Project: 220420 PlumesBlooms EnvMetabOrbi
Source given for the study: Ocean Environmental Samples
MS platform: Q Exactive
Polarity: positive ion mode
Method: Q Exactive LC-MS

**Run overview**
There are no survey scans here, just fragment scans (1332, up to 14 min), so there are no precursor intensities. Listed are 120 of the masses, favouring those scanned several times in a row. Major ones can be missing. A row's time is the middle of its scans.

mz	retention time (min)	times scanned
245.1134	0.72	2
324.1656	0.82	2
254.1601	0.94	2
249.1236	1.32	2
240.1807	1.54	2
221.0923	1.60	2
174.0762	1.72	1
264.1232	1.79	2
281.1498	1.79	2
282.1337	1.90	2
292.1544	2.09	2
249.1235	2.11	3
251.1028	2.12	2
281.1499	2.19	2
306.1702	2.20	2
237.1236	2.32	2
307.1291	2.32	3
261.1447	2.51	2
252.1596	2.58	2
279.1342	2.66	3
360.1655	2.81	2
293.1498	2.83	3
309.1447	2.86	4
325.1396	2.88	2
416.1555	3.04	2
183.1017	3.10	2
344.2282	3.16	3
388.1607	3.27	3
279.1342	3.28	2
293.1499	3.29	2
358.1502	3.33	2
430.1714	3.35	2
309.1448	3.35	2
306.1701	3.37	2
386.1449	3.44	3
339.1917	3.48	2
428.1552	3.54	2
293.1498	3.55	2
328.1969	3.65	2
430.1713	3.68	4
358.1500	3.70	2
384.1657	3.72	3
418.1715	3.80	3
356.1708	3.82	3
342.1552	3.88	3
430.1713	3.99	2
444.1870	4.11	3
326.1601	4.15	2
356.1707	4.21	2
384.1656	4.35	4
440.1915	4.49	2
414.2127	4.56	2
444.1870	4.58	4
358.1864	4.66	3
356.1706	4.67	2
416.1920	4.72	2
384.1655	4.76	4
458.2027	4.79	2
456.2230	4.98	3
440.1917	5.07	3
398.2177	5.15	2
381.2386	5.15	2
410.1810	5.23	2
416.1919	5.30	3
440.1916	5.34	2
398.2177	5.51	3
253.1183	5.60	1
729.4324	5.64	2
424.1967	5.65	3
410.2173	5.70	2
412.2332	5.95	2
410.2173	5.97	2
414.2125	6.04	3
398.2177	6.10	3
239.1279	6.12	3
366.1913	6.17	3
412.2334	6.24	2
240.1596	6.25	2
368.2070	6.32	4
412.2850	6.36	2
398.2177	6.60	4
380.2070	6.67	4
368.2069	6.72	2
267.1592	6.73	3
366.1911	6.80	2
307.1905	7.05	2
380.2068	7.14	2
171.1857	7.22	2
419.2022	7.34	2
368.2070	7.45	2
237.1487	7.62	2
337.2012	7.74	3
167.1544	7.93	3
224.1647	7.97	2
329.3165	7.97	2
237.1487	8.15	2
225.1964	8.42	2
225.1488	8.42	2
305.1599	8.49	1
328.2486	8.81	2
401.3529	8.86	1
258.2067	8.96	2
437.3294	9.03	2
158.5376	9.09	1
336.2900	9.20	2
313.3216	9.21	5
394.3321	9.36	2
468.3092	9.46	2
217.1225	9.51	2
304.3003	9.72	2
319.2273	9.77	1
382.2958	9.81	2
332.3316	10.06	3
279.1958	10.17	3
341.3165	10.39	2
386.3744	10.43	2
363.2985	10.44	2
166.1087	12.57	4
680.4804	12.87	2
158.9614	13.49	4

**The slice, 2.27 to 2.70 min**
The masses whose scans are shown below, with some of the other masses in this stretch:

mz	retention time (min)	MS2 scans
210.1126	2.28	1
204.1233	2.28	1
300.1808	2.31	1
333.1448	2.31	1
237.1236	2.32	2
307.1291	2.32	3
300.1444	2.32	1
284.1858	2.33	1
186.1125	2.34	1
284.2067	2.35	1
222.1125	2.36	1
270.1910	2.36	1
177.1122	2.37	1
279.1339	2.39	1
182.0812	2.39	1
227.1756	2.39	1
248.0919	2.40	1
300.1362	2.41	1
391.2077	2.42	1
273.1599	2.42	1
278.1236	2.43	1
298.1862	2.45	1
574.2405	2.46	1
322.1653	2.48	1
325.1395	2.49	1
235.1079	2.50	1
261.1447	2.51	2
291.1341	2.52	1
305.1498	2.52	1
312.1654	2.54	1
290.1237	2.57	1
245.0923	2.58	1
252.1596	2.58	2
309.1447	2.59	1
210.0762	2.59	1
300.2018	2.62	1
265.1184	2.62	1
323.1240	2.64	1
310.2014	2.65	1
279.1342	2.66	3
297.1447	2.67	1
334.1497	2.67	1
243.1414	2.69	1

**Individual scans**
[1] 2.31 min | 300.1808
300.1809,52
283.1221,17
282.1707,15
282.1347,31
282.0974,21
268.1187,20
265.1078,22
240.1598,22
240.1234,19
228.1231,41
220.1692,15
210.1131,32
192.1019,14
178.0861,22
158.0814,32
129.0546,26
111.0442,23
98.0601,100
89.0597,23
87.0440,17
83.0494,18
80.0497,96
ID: Ion formula C15H26NO5+; adduct and structure open. Estimated probability 1.00.
Peak formulas, by exact mass:
80.0497: C5H6N+
83.0494: C5H7O+
87.0440: C4H7O2+
89.0597: C4H9O2+
98.0601: C5H8NO+
111.0442: C6H7O2+
129.0546: C6H9O3+
158.0814: C7H12NO3+
210.1131: C11H16NO3+ loss of C4H10O2
220.1692: C14H22NO+ loss of CH4O4
228.1231: C11H18NO4+ loss of C4H8O
240.1234: C12H18NO4+ loss of C3H8O
240.1598: C13H22NO3+ loss of C2H4O2
282.1707: C15H24NO4+ loss of H2O
300.1809: C15H26NO5+ (precursor)

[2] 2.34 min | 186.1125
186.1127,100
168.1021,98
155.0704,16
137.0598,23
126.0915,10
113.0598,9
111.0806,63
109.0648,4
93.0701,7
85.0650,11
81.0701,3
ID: Ion formula C9H16NO3+; adduct and structure open. Estimated probability 1.00.
Peak formulas, by exact mass:
85.0650: C5H9O+
93.0701: C7H9+ loss of C2H7NO3
111.0806: C7H11O+ loss of C2H5NO2
113.0598: C6H9O2+ loss of C3H7NO
126.0915: C7H12NO+ loss of C2H4O2
137.0598: C8H9O2+
155.0704: C8H11O3+ loss of CH5N
168.1021: C9H14NO2+ loss of H2O
186.1127: C9H16NO3+ (precursor)

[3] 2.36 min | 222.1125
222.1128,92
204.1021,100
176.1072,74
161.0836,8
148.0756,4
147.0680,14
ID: C12H16NO3+; most likely C12H15NO3 as [M+H]+. No structure assigned. Estimated probability 0.92.
Peak formulas, by exact mass:
147.0680: C9H9NO+•
148.0756: C9H10NO+ loss of C3H6O2
176.1072: C11H14NO+ loss of CH2O2
204.1021: C12H14NO2+ loss of H2O
222.1128: C12H16NO3+ (precursor)

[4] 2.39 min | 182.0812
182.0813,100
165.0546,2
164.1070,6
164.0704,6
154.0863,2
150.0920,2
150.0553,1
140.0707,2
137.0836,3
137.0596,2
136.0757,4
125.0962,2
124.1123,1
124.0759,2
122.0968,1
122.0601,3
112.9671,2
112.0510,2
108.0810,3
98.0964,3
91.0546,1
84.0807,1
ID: C9H12NO3+; most likely C9H11NO3 as [M+H]+. No structure assigned. Estimated probability 0.84.
Structure candidates for C9H11NO3 [M+H]+, most likely first:
Tyrosine, NC(Cc1ccc(O)cc1)C(=O)O (0.16)
none of these (0.84)
Peak formulas, by exact mass:
84.0807: C5H10N+ loss of C4H2O3
91.0546: C7H7+ loss of C2H5NO3
98.0964: C6H12N+ loss of C3O3
108.0810: C7H10N+ loss of C2H2O3
122.0601: C7H8NO+ loss of C2H4O2
124.0759: C7H10NO+ loss of C2H2O2
136.0757: C8H10NO+ loss of CH2O2
137.0596: C8H9O2+ loss of CH3NO
137.0836: C8H11NO+•
140.0707: C7H10NO2+ loss of C2H2O
150.0553: C8H8NO2+ loss of CH4O
154.0863: C8H12NO2+ loss of CO
164.0704: C9H10NO2+ loss of H2O
165.0546: C9H9O3+ loss of NH3
182.0813: C9H12NO3+ (precursor)

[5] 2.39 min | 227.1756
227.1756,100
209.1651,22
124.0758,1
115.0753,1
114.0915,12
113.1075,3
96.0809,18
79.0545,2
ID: Ion formula C12H23N2O2+; adduct and structure open. Estimated probability 0.99.
Peak formulas, by exact mass:
79.0545: C6H7+
96.0809: C6H10N+
113.1075: C6H13N2+
114.0915: C6H12NO+
124.0758: C7H10NO+
209.1651: C12H21N2O+ loss of H2O
227.1756: C12H23N2O2+ (precursor)

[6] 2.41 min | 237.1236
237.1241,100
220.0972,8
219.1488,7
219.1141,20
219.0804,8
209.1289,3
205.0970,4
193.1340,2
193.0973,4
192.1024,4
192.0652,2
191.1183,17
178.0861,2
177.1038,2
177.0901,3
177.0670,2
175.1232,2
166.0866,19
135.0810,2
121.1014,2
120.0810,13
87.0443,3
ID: Ion formula C12H17N2O3+; adduct and structure open. Estimated probability 1.00.
Peak formulas, by exact mass:
87.0443: C4H7O2+
120.0810: C8H10N+
121.1014: C9H13+
135.0810: C9H11O+
166.0866: C9H12NO2+ loss of C3H5NO
175.1232: C11H15N2+ loss of CH2O3
177.0670: C9H9N2O2+ loss of C3H8O
178.0861: C10H12NO2+ loss of C2H5NO
191.1183: C11H15N2O+ loss of CH2O2
192.0652: C10H10NO3+ loss of C2H7N
192.1024: C11H14NO2+ loss of CH3NO
193.0973: C10H13N2O2+ loss of C2H4O
193.1340: C11H17N2O+ loss of CO2
205.0970: C11H13N2O2+ loss of CH4O
209.1289: C11H17N2O2+ loss of CO
219.1141: C12H15N2O2+ loss of H2O
220.0972: C12H14NO3+ loss of NH3
237.1241: C12H17N2O3+ (precursor)

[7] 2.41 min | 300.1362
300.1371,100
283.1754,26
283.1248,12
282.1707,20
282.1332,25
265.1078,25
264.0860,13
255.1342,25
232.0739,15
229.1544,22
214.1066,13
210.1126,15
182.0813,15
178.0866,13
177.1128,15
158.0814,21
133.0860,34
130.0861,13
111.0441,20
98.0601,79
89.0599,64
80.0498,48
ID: Mass differences fit C5H8 to 232.0739. By mass alone: 158.0814 C7H12NO3+, 133.0860 C6H13O3+, 130.0861 C6H12NO2+, 111.0441 C6H7O2+, 98.0601 C5H8NO+, 89.0599 C4H9O2+, 80.0498 C5H6N+. Tentative formulas, best first: C14H23NO4P+ 0.27.

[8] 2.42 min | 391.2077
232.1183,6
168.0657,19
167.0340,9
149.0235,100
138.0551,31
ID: Ion formula probably C17H31N2O8+. This ion alone may not settle the call. Estimated probability 0.68.
Peak formulas, by exact mass:
138.0551: C7H8NO2+
149.0235: C8H5O3+
167.0340: C8H7O4+
168.0657: C8H10NO3+
232.1183: C10H18NO5+

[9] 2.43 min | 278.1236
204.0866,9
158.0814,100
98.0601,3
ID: C11H20NO7+; most likely C11H19NO7 as [M+H]+. No structure assigned. Estimated probability 0.97. Class: Carboxylic acids and derivatives.
Peak formulas, by exact mass:
158.0814: C7H12NO3+
204.0866: C8H14NO5+ loss of C3H6O2

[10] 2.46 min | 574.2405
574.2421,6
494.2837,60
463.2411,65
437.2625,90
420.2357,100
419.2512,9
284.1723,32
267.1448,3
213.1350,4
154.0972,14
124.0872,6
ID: Ion formula probably C21H36N9O8S+. Estimated probability 0.54.
Peak formulas, by exact mass:
124.0872: C6H10N3+
154.0972: C7H12N3O+
284.1723: C12H22N5O3+
437.2625: C19H33N8O4+
463.2411: C20H31N8O5+
494.2837: C21H36N9O5+ loss of SO3
574.2421: C21H36N9O8S+ (precursor)

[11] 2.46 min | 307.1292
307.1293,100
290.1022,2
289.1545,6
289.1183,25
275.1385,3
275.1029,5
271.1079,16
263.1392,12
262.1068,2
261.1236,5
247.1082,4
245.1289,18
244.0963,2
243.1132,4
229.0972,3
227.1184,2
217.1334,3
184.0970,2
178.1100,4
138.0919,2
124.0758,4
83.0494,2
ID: Ion formula C15H19N2O5+; adduct and structure open. Estimated probability 0.99.
Peak formulas, by exact mass:
83.0494: C5H7O+
124.0758: C7H10NO+
138.0919: C8H12NO+
178.1100: C10H14N2O+•
184.0970: C9H14NO3+
217.1334: C13H17N2O+ loss of C2H2O4
227.1184: C14H15N2O+ loss of CH4O4
229.0972: C13H13N2O2+ loss of C2H6O3
243.1132: C14H15N2O2+ loss of CH2O2 + H2O
244.0963: C14H14NO3+ loss of CH5NO2
245.1289: C14H17N2O2+ loss of CH2O3
247.1082: C13H15N2O3+ loss of C2H4O2
261.1236: C14H17N2O3+ loss of CH2O2
262.1068: C14H16NO4+ loss of CH3NO
263.1392: C14H19N2O3+ loss of CO2
271.1079: C15H15N2O3+ loss of 2 H2O
275.1029: C14H15N2O4+ loss of CH4O
289.1183: C15H17N2O4+ loss of H2O
290.1022: C15H16NO5+ loss of NH3
307.1293: C15H19N2O5+ (precursor)

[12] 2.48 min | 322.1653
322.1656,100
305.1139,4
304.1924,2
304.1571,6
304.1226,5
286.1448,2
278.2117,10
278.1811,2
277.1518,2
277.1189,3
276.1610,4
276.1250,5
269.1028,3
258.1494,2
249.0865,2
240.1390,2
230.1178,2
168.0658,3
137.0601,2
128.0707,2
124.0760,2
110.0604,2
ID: Ion formula probably C17H24NO5+. The call may need more than this one scan.

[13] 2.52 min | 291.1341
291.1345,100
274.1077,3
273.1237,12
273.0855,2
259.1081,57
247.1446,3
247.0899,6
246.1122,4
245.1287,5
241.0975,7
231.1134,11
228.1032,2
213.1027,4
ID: Ion formula C15H19N2O4+; adduct and structure open. Estimated probability 1.00.
Peak formulas, by exact mass:
213.1027: C13H13N2O+ loss of C2H6O3
231.1134: C13H15N2O2+ loss of C2H4O2
241.0975: C14H13N2O2+
245.1287: C14H17N2O2+ loss of CH2O2
246.1122: C14H16NO3+ loss of CH3NO
247.1446: C14H19N2O2+ loss of CO2
259.1081: C14H15N2O3+ loss of CH4O
273.1237: C15H17N2O3+ loss of H2O
274.1077: C15H16NO4+ loss of NH3
291.1345: C15H19N2O4+ (precursor)

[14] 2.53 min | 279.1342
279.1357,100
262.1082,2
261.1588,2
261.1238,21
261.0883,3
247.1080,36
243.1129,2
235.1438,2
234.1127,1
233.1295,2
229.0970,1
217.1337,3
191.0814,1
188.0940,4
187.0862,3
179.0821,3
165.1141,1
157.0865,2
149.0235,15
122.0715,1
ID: Ion formula C14H19N2O4+; adduct and structure open. Estimated probability 0.97.
Peak formulas, by exact mass:
149.0235: C8H5O3+
157.0865: C8H13O3+
179.0821: C9H11N2O2+
187.0862: C11H11N2O+ loss of C3H8O3
188.0940: C11H12N2O+•
217.1337: C13H17N2O+ loss of CH2O3
233.1295: C13H17N2O2+ loss of CH2O2
235.1438: C13H19N2O2+ loss of CO2
243.1129: C14H15N2O2+ loss of 2 H2O
247.1080: C13H15N2O3+ loss of CH4O
261.1238: C14H17N2O3+ loss of H2O
262.1082: C14H16NO4+ loss of NH3
279.1357: C14H19N2O4+ (precursor)

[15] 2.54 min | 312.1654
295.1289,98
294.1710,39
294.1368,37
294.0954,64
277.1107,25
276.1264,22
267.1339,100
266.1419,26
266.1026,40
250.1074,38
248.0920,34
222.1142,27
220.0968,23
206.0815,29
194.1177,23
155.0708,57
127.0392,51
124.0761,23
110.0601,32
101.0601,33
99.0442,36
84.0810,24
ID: By mass alone: 110.0601 C6H8NO+, 101.0601 C5H9O2+, 99.0442 C5H7O2+, 84.0810 C5H10N+.

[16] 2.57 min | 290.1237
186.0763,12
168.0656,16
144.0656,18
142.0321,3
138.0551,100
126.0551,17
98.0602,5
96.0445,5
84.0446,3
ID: Ion formula C12H20NO7+; adduct and structure open. Estimated probability 1.00.
Peak formulas, by exact mass:
96.0445: C5H6NO+
98.0602: C5H8NO+
126.0551: C6H8NO2+
138.0551: C7H8NO2+
144.0656: C6H10NO3+
168.0656: C8H10NO3+
186.0763: C8H12NO4+

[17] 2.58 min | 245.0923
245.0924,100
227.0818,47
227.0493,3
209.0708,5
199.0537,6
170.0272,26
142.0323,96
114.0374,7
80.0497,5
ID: Ion formula probably C13H13N2O3+. This scan alone may not settle the call.

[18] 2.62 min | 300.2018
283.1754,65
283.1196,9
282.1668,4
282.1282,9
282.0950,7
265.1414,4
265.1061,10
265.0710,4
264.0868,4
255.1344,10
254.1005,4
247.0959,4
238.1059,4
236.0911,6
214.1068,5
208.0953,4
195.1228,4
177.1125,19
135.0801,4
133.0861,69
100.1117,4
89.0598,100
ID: [M+NH4]+ of C12H26O7: Hexaethylene glycol, OCCOCCOCCOCCOCCOCCO. Estimated probability 0.92.
Structure candidates for C12H26O7 [M+NH4]+, most likely first:
Hexaethylene glycol, OCCOCCOCCOCCOCCOCCO (0.92)
none of these (0.08)
Peak formulas, by exact mass:
89.0598: C4H9O2+ (*CCOCCO)
133.0861: C6H13O3+ (*CCOCCOCCO)
283.1754: C12H27O7+ loss of NH3

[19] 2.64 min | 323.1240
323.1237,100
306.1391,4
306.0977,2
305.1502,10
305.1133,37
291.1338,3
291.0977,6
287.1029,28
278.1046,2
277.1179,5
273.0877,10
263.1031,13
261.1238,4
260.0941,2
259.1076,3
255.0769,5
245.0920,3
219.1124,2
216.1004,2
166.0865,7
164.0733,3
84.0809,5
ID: C15H19N2O6+; most likely C15H18N2O6 as [M+H]+. No structure assigned. Estimated probability 0.87.
Peak formulas, by exact mass:
84.0809: C5H10N+
166.0865: C9H12NO2+
219.1124: C12H15N2O2+
245.0920: C13H13N2O3+ loss of C2H6O3
255.0769: C14H11N2O3+
259.1076: C14H15N2O3+ loss of CH2O2 + H2O
261.1238: C14H17N2O3+ loss of CH2O3
263.1031: C13H15N2O4+ loss of C2H4O2
273.0877: C14H13N2O4+
277.1179: C14H17N2O4+ loss of CH2O2
287.1029: C15H15N2O4+ loss of 2 H2O
291.0977: C14H15N2O5+ loss of CH4O
305.1133: C15H17N2O5+ loss of H2O
306.0977: C15H16NO6+ loss of NH3
323.1237: C15H19N2O6+ (precursor)

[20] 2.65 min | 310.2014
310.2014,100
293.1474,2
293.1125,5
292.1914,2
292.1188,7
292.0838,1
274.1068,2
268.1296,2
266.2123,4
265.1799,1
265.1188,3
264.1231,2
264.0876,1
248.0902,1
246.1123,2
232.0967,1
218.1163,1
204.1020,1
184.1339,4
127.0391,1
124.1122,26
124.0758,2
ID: C17H28NO4+; most likely C17H27NO4 as [M+H]+. No structure assigned. Estimated probability 0.70.
Peak formulas, by exact mass:
124.0758: C7H10NO+
124.1122: C8H14N+
127.0391: C6H7O3+
184.1339: C10H18NO2+
265.1799: C16H25O3+ loss of CH3NO
266.2123: C16H28NO2+ loss of CO2
292.1914: C17H26NO3+ loss of H2O
310.2014: C17H28NO4+ (precursor)

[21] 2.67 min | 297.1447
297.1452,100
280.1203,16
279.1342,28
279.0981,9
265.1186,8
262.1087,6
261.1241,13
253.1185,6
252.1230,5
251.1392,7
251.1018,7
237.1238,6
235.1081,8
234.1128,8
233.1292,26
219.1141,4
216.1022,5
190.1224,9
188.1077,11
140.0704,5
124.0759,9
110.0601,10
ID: Ion formula C14H21N2O5+; adduct and structure open. Estimated probability 0.99.
Peak formulas, by exact mass:
110.0601: C6H8NO+
124.0759: C7H10NO+
140.0704: C7H10NO2+
188.1077: C12H14NO+
190.1224: C12H16NO+
216.1022: C13H14NO2+
219.1141: C12H15N2O2+ loss of C2H6O3
233.1292: C13H17N2O2+ loss of CH2O2 + H2O
234.1128: C13H16NO3+ loss of CH5NO2
235.1081: C12H15N2O3+ loss of C2H6O2
237.1238: C12H17N2O3+ loss of C2H4O2
251.1392: C13H19N2O3+ loss of CH2O2
252.1230: C13H18NO4+ loss of CH3NO
253.1185: C12H17N2O4+ loss of C2H4O
261.1241: C14H17N2O3+ loss of 2 H2O
262.1087: C14H16NO4+ loss of H2O + NH3
265.1186: C13H17N2O4+ loss of CH4O
279.1342: C14H19N2O4+ loss of H2O
297.1452: C14H21N2O5+ (precursor)

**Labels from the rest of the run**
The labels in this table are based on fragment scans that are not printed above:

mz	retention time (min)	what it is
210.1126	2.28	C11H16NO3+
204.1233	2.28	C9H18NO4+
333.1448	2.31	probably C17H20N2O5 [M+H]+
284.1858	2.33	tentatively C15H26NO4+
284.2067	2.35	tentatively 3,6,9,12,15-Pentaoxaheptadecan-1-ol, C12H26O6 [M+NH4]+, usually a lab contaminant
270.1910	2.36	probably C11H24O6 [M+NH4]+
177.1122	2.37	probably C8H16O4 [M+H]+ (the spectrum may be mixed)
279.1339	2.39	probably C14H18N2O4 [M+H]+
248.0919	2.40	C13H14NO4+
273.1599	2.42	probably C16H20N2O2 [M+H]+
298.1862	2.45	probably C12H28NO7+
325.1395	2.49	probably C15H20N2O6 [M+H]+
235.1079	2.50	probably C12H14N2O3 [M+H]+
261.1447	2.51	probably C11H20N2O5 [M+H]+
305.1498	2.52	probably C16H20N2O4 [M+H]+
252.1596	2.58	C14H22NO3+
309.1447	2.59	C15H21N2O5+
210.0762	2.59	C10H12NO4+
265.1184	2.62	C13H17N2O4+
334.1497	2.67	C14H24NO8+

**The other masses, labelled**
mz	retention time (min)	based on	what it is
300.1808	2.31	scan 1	C15H26NO5+
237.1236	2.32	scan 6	C12H17N2O3+
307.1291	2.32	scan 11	C15H19N2O5+
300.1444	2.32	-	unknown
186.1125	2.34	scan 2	C9H16NO3+
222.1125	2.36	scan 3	probably C12H15NO3 [M+H]+
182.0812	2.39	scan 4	probably C9H11NO3 [M+H]+
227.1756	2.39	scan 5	C12H23N2O2+
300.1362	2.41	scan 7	unknown
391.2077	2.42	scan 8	tentatively C17H31N2O8+
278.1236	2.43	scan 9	probably C11H19NO7 [M+H]+
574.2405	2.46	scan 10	tentatively C21H36N9O8S+
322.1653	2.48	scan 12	tentatively C17H24NO5+
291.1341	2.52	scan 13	C15H19N2O4+
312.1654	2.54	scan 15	unknown
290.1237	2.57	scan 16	C12H20NO7+
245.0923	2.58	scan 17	tentatively C13H13N2O3+
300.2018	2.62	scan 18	Hexaethylene glycol, C12H26O7 [M+NH4]+, usually a lab contaminant
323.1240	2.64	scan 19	probably C15H18N2O6 [M+H]+
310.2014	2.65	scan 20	probably C17H27NO4 [M+H]+
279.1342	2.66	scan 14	C14H19N2O4+
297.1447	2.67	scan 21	C14H21N2O5+
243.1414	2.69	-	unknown